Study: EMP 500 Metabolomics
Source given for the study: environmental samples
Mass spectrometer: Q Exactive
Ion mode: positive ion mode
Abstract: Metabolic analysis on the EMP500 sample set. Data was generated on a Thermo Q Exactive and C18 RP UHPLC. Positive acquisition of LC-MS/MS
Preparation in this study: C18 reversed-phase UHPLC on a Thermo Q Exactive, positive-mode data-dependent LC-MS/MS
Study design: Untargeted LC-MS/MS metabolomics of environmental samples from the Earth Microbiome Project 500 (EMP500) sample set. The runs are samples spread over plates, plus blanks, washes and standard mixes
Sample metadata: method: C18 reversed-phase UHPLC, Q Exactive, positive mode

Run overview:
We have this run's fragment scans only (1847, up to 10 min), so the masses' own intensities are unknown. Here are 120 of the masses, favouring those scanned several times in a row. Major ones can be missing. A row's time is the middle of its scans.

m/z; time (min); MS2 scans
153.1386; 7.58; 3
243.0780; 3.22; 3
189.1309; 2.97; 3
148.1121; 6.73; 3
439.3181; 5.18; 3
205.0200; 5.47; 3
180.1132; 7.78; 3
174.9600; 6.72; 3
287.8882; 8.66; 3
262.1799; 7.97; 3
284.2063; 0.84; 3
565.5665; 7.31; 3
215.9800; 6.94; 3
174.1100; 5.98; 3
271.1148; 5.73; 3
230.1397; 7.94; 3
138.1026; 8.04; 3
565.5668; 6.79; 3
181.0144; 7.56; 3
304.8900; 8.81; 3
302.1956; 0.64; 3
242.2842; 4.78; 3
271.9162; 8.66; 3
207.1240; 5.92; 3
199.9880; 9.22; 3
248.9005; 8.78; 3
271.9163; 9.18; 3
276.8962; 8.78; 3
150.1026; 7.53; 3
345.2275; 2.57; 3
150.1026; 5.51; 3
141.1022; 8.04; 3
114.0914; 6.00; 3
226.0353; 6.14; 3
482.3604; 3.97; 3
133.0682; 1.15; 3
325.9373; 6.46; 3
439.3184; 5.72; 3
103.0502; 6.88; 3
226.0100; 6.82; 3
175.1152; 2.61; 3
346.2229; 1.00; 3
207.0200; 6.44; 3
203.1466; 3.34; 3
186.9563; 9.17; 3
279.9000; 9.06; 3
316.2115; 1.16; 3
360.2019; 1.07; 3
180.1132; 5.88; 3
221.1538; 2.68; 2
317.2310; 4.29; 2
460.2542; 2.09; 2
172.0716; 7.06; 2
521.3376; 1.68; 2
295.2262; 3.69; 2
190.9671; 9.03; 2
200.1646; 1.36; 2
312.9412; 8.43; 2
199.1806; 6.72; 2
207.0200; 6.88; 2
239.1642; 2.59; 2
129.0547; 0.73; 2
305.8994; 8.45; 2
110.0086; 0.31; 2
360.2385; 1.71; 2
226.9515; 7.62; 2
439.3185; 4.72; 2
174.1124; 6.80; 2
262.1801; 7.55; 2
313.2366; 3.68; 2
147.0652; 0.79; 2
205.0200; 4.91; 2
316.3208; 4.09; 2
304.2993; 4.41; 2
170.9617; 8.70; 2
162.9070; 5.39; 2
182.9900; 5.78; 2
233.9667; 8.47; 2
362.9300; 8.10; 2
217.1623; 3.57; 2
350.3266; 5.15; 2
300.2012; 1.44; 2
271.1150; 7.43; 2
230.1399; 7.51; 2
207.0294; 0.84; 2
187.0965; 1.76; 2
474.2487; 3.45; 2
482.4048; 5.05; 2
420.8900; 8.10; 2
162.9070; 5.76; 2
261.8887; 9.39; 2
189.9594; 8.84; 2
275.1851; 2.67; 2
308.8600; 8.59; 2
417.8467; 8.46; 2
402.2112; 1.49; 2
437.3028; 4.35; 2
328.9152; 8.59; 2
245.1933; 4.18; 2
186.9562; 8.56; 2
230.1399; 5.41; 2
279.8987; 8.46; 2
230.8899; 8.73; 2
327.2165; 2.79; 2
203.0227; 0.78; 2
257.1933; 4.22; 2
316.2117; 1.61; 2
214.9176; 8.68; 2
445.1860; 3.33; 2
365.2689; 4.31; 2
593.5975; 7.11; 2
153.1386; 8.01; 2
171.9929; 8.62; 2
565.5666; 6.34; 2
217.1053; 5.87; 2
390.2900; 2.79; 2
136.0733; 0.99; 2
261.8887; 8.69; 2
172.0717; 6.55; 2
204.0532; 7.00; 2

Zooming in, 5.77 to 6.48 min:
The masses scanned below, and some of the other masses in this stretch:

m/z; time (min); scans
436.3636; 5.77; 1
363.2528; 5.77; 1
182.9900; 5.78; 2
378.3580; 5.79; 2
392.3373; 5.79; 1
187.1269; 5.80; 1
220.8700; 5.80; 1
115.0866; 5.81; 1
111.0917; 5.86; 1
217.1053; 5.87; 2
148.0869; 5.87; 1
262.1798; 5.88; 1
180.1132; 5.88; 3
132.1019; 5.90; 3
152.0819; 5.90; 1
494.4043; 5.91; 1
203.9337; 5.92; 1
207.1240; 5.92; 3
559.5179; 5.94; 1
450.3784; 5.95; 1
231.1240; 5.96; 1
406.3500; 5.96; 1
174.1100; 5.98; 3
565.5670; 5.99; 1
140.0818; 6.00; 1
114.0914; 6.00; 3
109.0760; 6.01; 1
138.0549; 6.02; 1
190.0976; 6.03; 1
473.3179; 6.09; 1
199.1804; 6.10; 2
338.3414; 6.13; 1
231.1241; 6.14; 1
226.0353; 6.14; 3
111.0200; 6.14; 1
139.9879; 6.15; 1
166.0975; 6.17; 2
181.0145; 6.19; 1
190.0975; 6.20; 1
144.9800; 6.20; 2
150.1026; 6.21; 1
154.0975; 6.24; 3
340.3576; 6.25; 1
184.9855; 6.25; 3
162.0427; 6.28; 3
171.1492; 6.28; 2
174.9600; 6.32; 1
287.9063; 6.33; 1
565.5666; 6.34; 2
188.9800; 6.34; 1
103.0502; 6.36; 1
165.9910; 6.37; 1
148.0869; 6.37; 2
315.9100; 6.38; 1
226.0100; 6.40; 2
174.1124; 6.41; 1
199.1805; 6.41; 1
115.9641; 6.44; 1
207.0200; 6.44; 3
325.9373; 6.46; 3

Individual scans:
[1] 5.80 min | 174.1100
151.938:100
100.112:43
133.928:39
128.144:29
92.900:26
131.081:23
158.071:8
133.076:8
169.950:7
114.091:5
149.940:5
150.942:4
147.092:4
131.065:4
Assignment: Low-mass fragments fit 131.081 C5H11N2O2+. No formula scored well. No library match.

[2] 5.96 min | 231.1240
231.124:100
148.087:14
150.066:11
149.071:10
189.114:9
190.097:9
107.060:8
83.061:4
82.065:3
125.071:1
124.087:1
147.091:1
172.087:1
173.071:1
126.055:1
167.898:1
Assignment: The ion is C12H15N4O+. Estimated probability 1.00.
Peak assignments: 231.124 C12H15N4O+ (precursor); 190.097 C10H12N3O+ (C2H3N lost); 189.114 C10H13N4+ (C2H2O lost); 173.071 C10H9N2O+ (C2H6N2 lost); 172.087 C10H10N3+ (C2H5NO lost); 150.066 C7H8N3O+ (C5H7N lost); 149.071 C8H9N2O+ (C4H6N2 lost); 148.087 C8H10N3+ (C4H5NO lost); 147.091 C9H11N2+ (C3H4N2O lost); 125.071 C6H9N2O+; 124.087 C6H10N3+; 107.060 C6H7N2+; 83.061 C4H7N2+; 82.065 C5H8N+

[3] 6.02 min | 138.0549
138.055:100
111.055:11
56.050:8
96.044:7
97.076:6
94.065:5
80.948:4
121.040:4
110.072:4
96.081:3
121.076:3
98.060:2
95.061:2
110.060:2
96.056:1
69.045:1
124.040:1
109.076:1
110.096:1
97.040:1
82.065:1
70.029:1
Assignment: The ion is C7H8NO2+.

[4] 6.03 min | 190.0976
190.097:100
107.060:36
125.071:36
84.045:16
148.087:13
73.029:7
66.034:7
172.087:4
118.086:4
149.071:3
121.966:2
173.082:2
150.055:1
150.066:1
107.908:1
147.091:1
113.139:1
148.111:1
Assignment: The ion is C10H12N3O+. Estimated probability 0.99.
Peak assignments: 190.097 C10H12N3O+ (precursor); 172.087 C10H10N3+ (H2O lost); 149.071 C8H9N2O+ (C2H3N lost); 148.087 C8H10N3+ (C2H2O lost); 125.071 C6H9N2O+ (C4H3N lost); 107.060 C6H7N2+ (C4H5NO lost); 84.045 C4H6NO+; 66.034 C4H4N+

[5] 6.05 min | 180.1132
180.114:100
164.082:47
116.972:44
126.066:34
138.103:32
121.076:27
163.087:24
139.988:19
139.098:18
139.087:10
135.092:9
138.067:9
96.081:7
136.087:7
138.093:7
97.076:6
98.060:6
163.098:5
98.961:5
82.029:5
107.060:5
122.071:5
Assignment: Ion formula probably C9H14N3O+. Estimated probability 0.81.
Peak assignments: 180.114 C9H14N3O+ (precursor); 164.082 C8H10N3O+ (CH4 lost); 163.087 C9H11N2O+ (NH3 lost); 139.087 C7H11N2O+ (C2H3N lost); 138.103 C7H12N3+ (C2H2O lost); 138.067 C6H8N3O+ (C3H6 lost); 136.087 C7H10N3+ (C2H4O lost); 135.092 C8H11N2+ (CH3NO lost); 126.066 C5H8N3O+ (C4H6 lost); 122.071 C6H8N3+ (C3H6O lost); 121.076 C7H9N2+ (C2H5NO lost); 107.060 C6H7N2+ (C3H7NO lost); 98.060 C5H8NO+ (C4H6N2 lost); 97.076 C5H9N2+ (C4H5NO lost); 96.081 C6H10N+ (C3H4N2O lost); 82.029 C4H4NO+ (C5H10N2 lost)

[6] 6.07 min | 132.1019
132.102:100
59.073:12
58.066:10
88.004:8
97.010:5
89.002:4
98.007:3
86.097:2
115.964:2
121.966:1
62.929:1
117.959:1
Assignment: The ion is C6H14NO2+. Estimated probability 0.99.
Peak assignments: 132.102 C6H14NO2+ (precursor); 86.097 C5H12N+ (CH2O2 lost); 58.066 C3H8N+ (C3H6O2 lost)

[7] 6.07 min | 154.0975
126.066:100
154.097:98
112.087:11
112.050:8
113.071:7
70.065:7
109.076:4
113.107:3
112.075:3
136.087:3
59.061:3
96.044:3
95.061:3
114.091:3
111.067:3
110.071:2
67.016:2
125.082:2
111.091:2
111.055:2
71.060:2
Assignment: Ion C7H12N3O+, likely [M+H]+ of C7H11N3O; structure open. Estimated probability 0.84.
Ranked candidates for C7H11N3O [M+H]+: N-Acetylhistamine, CC(=O)NCCc1c[nH]cn1 (0.22); none of these (0.78)
Peak assignments: 154.097 C7H12N3O+ (precursor); 126.066 C5H8N3O+ (C2H4 lost); 113.071 C5H9N2O+ (C2H3N lost); 112.087 C5H10N3+ (C2H2O lost); 112.050 C4H6N3O+ (C3H6 lost); 70.065 C4H8N+ (C3H4N2O lost)

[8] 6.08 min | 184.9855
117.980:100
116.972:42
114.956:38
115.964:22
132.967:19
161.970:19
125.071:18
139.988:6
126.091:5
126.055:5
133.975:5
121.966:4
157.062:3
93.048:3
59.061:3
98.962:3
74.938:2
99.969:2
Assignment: Reads as inorganic or metal-containing ion. Estimated probability 0.80.

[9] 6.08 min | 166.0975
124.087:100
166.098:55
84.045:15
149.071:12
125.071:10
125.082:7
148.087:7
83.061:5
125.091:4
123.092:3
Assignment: The ion is C8H12N3O+. Estimated probability 1.00.
Peak assignments: 166.098 C8H12N3O+ (precursor); 149.071 C8H9N2O+ (NH3 lost); 148.087 C8H10N3+ (H2O lost); 125.071 C6H9N2O+ (C2H3N lost); 124.087 C6H10N3+ (C2H2O lost); 84.045 C4H6NO+ (C4H6N2 lost); 83.061 C4H7N2+ (C4H5NO lost)

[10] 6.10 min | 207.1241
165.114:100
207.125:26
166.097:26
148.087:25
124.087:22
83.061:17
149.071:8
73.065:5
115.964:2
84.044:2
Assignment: Ion C10H15N4O+, likely [M+H]+ of C10H14N4O; structure open. Estimated probability 0.81.
Peak assignments: 207.125 C10H15N4O+ (precursor); 166.097 C8H12N3O+ (C2H3N lost); 165.114 C8H13N4+ (C2H2O lost); 149.071 C8H9N2O+ (C2H6N2 lost); 148.087 C8H10N3+ (C2H5NO lost); 124.087 C6H10N3+ (C4H5NO lost); 83.061 C4H7N2+; 73.065 C4H9O+

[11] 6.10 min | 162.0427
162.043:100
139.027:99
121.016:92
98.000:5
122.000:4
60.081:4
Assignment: Reads as calcium adduct ion (CaC2H10N4O2+). Estimated probability 0.67.

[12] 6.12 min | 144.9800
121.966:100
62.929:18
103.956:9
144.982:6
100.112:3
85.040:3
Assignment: Reads as inorganic or metal-containing ion. This scan alone may not settle the call. Estimated probability 0.78.

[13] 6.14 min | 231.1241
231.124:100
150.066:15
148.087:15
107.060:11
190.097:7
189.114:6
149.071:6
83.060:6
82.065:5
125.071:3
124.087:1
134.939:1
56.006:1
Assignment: The ion is C12H15N4O+. Estimated probability 1.00.
Peak assignments: 231.124 C12H15N4O+ (precursor); 190.097 C10H12N3O+ (C2H3N lost); 189.114 C10H13N4+ (C2H2O lost); 150.066 C7H8N3O+ (C5H7N lost); 149.071 C8H9N2O+ (C4H6N2 lost); 148.087 C8H10N3+ (C4H5NO lost); 125.071 C6H9N2O+; 124.087 C6H10N3+; 107.060 C6H7N2+; 83.060 C4H7N2+; 82.065 C5H8N+

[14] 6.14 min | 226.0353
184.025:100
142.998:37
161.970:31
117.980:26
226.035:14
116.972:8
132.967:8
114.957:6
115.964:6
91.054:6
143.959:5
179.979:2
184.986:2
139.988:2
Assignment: Reads as inorganic or metal-containing ion. This scan alone may not settle the call. Estimated probability 0.78.

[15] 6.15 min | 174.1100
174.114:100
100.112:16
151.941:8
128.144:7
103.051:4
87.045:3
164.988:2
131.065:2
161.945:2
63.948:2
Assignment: No formula scored well. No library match.

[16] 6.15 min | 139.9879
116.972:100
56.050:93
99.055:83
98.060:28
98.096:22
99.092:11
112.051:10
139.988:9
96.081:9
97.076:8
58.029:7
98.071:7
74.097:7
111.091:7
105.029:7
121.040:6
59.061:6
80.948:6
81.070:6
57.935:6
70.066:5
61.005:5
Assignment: Reads as inorganic or metal-containing ion. This scan alone may not settle the call. Estimated probability 0.78.

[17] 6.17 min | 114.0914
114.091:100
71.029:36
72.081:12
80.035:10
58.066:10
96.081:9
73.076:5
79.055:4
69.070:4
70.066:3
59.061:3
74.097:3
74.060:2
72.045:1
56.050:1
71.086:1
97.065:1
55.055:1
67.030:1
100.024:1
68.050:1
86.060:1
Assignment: Ion formula probably C6H12NO+.

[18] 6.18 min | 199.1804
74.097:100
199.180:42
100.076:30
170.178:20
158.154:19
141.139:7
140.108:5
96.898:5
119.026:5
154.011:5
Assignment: Ion C11H23N2O+, likely [M+H]+ of C11H22N2O; structure open. Estimated probability 0.85.
Ranked candidates for C11H22N2O [M+H]+: 3-cyclohexyl-1,1-diethylurea, CCN(CC)C(=O)NC1CCCCC1 (0.36); none of these (0.64)
Peak assignments: 199.180 C11H23N2O+ (precursor); 158.154 C9H20NO+ (C2H3N lost); 141.139 C8H17N2+ (C3H6O lost); 140.108 C8H14NO+ (C3H9N lost); 100.076 C5H10NO+ (C6H13N lost); 74.097 C4H12N+

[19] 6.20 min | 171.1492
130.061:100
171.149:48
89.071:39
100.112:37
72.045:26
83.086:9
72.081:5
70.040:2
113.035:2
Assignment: Ion C9H19N2O+, likely [M+H]+ of C9H18N2O; structure open. Estimated probability 0.92.
Peak assignments: 171.149 C9H19N2O+ (precursor); 100.112 C6H14N+ (C3H5NO lost); 89.071 C3H9N2O+ (C6H10 lost); 83.086 C6H11+ (C3H8N2O lost); 72.081 C4H10N+ (C5H9NO lost); 72.045 C3H6NO+ (C6H13N lost)

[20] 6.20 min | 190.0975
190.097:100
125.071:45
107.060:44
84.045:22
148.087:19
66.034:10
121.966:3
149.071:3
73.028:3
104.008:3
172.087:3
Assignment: The ion is C10H12N3O+. Estimated probability 0.99.
Peak assignments: 190.097 C10H12N3O+ (precursor); 172.087 C10H10N3+ (H2O lost); 149.071 C8H9N2O+ (C2H3N lost); 148.087 C8H10N3+ (C2H2O lost); 125.071 C6H9N2O+ (C4H3N lost); 107.060 C6H7N2+ (C4H5NO lost); 84.045 C4H6NO+; 66.034 C4H4N+

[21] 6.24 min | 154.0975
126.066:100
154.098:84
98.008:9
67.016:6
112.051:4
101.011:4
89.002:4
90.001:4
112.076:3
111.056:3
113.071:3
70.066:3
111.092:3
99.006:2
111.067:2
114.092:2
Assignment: The ion is C7H12N3O+. Estimated probability 1.00.
Peak assignments: 154.098 C7H12N3O+ (precursor); 126.066 C5H8N3O+ (C2H4 lost)

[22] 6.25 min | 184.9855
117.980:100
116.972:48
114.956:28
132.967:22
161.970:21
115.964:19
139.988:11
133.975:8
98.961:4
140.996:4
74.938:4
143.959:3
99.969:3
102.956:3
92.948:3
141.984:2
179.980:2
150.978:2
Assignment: Reads as inorganic or metal-containing ion. Estimated probability 0.80.

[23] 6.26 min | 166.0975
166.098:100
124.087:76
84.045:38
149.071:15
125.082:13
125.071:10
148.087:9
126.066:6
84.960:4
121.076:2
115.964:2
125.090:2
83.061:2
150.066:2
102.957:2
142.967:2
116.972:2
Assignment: The ion is C8H12N3O+. Estimated probability 1.00.
Peak assignments: 166.098 C8H12N3O+ (precursor); 149.071 C8H9N2O+ (NH3 lost); 148.087 C8H10N3+ (H2O lost); 126.066 C5H8N3O+ (C3H4 lost); 125.071 C6H9N2O+ (C2H3N lost); 124.087 C6H10N3+ (C2H2O lost); 84.045 C4H6NO+ (C4H6N2 lost)

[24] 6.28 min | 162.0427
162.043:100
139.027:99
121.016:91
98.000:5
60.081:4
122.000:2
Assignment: Reads as calcium adduct ion (CaC2H10N4O2+). Estimated probability 0.67.

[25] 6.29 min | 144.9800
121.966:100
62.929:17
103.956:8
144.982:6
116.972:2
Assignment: Reads as inorganic or metal-containing ion. This scan alone may not settle the call. Estimated probability 0.56.

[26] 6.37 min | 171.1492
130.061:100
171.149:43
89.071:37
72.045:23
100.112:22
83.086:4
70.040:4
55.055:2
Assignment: Ion C9H19N2O+, likely [M+H]+ of C9H18N2O; structure open.

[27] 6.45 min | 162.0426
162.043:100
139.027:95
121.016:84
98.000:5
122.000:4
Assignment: Reads as calcium adduct ion (CaC2H10N4O2+). Estimated probability 0.67.

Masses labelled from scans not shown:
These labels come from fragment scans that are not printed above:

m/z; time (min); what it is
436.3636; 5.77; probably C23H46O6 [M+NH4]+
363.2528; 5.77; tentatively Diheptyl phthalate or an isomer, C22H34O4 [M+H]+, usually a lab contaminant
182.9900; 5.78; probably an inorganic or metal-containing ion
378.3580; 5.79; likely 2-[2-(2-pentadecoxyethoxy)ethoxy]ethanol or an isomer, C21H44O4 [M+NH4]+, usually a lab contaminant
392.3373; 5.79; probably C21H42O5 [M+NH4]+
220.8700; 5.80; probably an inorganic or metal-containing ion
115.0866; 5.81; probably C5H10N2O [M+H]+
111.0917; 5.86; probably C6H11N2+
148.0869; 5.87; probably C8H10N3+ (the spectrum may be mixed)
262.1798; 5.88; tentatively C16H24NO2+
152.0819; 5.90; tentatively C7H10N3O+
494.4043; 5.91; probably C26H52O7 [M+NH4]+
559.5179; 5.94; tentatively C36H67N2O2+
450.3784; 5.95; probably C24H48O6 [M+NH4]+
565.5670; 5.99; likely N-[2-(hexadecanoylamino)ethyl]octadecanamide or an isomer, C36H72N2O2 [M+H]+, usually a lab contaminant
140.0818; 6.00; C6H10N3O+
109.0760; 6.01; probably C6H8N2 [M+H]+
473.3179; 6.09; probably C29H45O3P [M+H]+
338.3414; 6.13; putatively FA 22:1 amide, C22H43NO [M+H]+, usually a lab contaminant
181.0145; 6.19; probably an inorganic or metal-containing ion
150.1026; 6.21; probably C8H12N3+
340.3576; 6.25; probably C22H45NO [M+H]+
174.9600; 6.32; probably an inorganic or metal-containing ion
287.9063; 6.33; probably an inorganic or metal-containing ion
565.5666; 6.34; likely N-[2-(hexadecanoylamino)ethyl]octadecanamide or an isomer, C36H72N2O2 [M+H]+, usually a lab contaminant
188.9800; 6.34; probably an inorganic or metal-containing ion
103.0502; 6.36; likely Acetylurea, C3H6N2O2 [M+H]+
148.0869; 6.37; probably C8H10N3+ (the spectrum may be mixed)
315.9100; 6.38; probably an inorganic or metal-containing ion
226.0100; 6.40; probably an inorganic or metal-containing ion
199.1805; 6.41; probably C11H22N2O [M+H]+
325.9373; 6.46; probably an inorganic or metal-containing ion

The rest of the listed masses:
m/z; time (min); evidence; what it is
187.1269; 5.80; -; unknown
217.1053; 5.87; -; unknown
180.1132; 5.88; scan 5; tentatively C9H14N3O+
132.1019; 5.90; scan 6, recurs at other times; C6H14NO2+ (perhaps background, or a peak's tail)
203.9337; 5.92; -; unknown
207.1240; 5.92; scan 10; probably C10H14N4O [M+H]+
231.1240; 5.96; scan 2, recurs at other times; C12H15N4O+ (perhaps background, or a peak's tail)
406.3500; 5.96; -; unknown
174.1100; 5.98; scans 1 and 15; unknown
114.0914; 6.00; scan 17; tentatively C6H12NO+
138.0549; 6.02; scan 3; probably C7H8NO2+
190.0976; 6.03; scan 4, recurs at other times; C10H12N3O+ (perhaps background, or a peak's tail)
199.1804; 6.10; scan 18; probably C11H22N2O [M+H]+
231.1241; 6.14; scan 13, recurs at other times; C12H15N4O+ (perhaps background, or a peak's tail)
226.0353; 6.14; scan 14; probably an inorganic or metal-containing ion
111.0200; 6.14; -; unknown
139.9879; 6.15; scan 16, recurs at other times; probably an inorganic or metal-containing ion (perhaps background, or a peak's tail)
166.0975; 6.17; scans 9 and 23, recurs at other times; C8H12N3O+ (perhaps background, or a peak's tail)
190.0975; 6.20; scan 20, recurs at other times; C10H12N3O+ (perhaps background, or a peak's tail)
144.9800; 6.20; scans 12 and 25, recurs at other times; probably an inorganic or metal-containing ion (perhaps background, or a peak's tail)
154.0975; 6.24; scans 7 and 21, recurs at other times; probably C7H11N3O [M+H]+ (perhaps background, or a peak's tail)
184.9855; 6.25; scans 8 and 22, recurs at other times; probably an inorganic or metal-containing ion (perhaps background, or a peak's tail)
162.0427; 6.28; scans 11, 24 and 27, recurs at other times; probably a calcium adduct ion (perhaps background, or a peak's tail)
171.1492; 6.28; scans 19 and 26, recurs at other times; probably C9H18N2O [M+H]+ (perhaps background, or a peak's tail)
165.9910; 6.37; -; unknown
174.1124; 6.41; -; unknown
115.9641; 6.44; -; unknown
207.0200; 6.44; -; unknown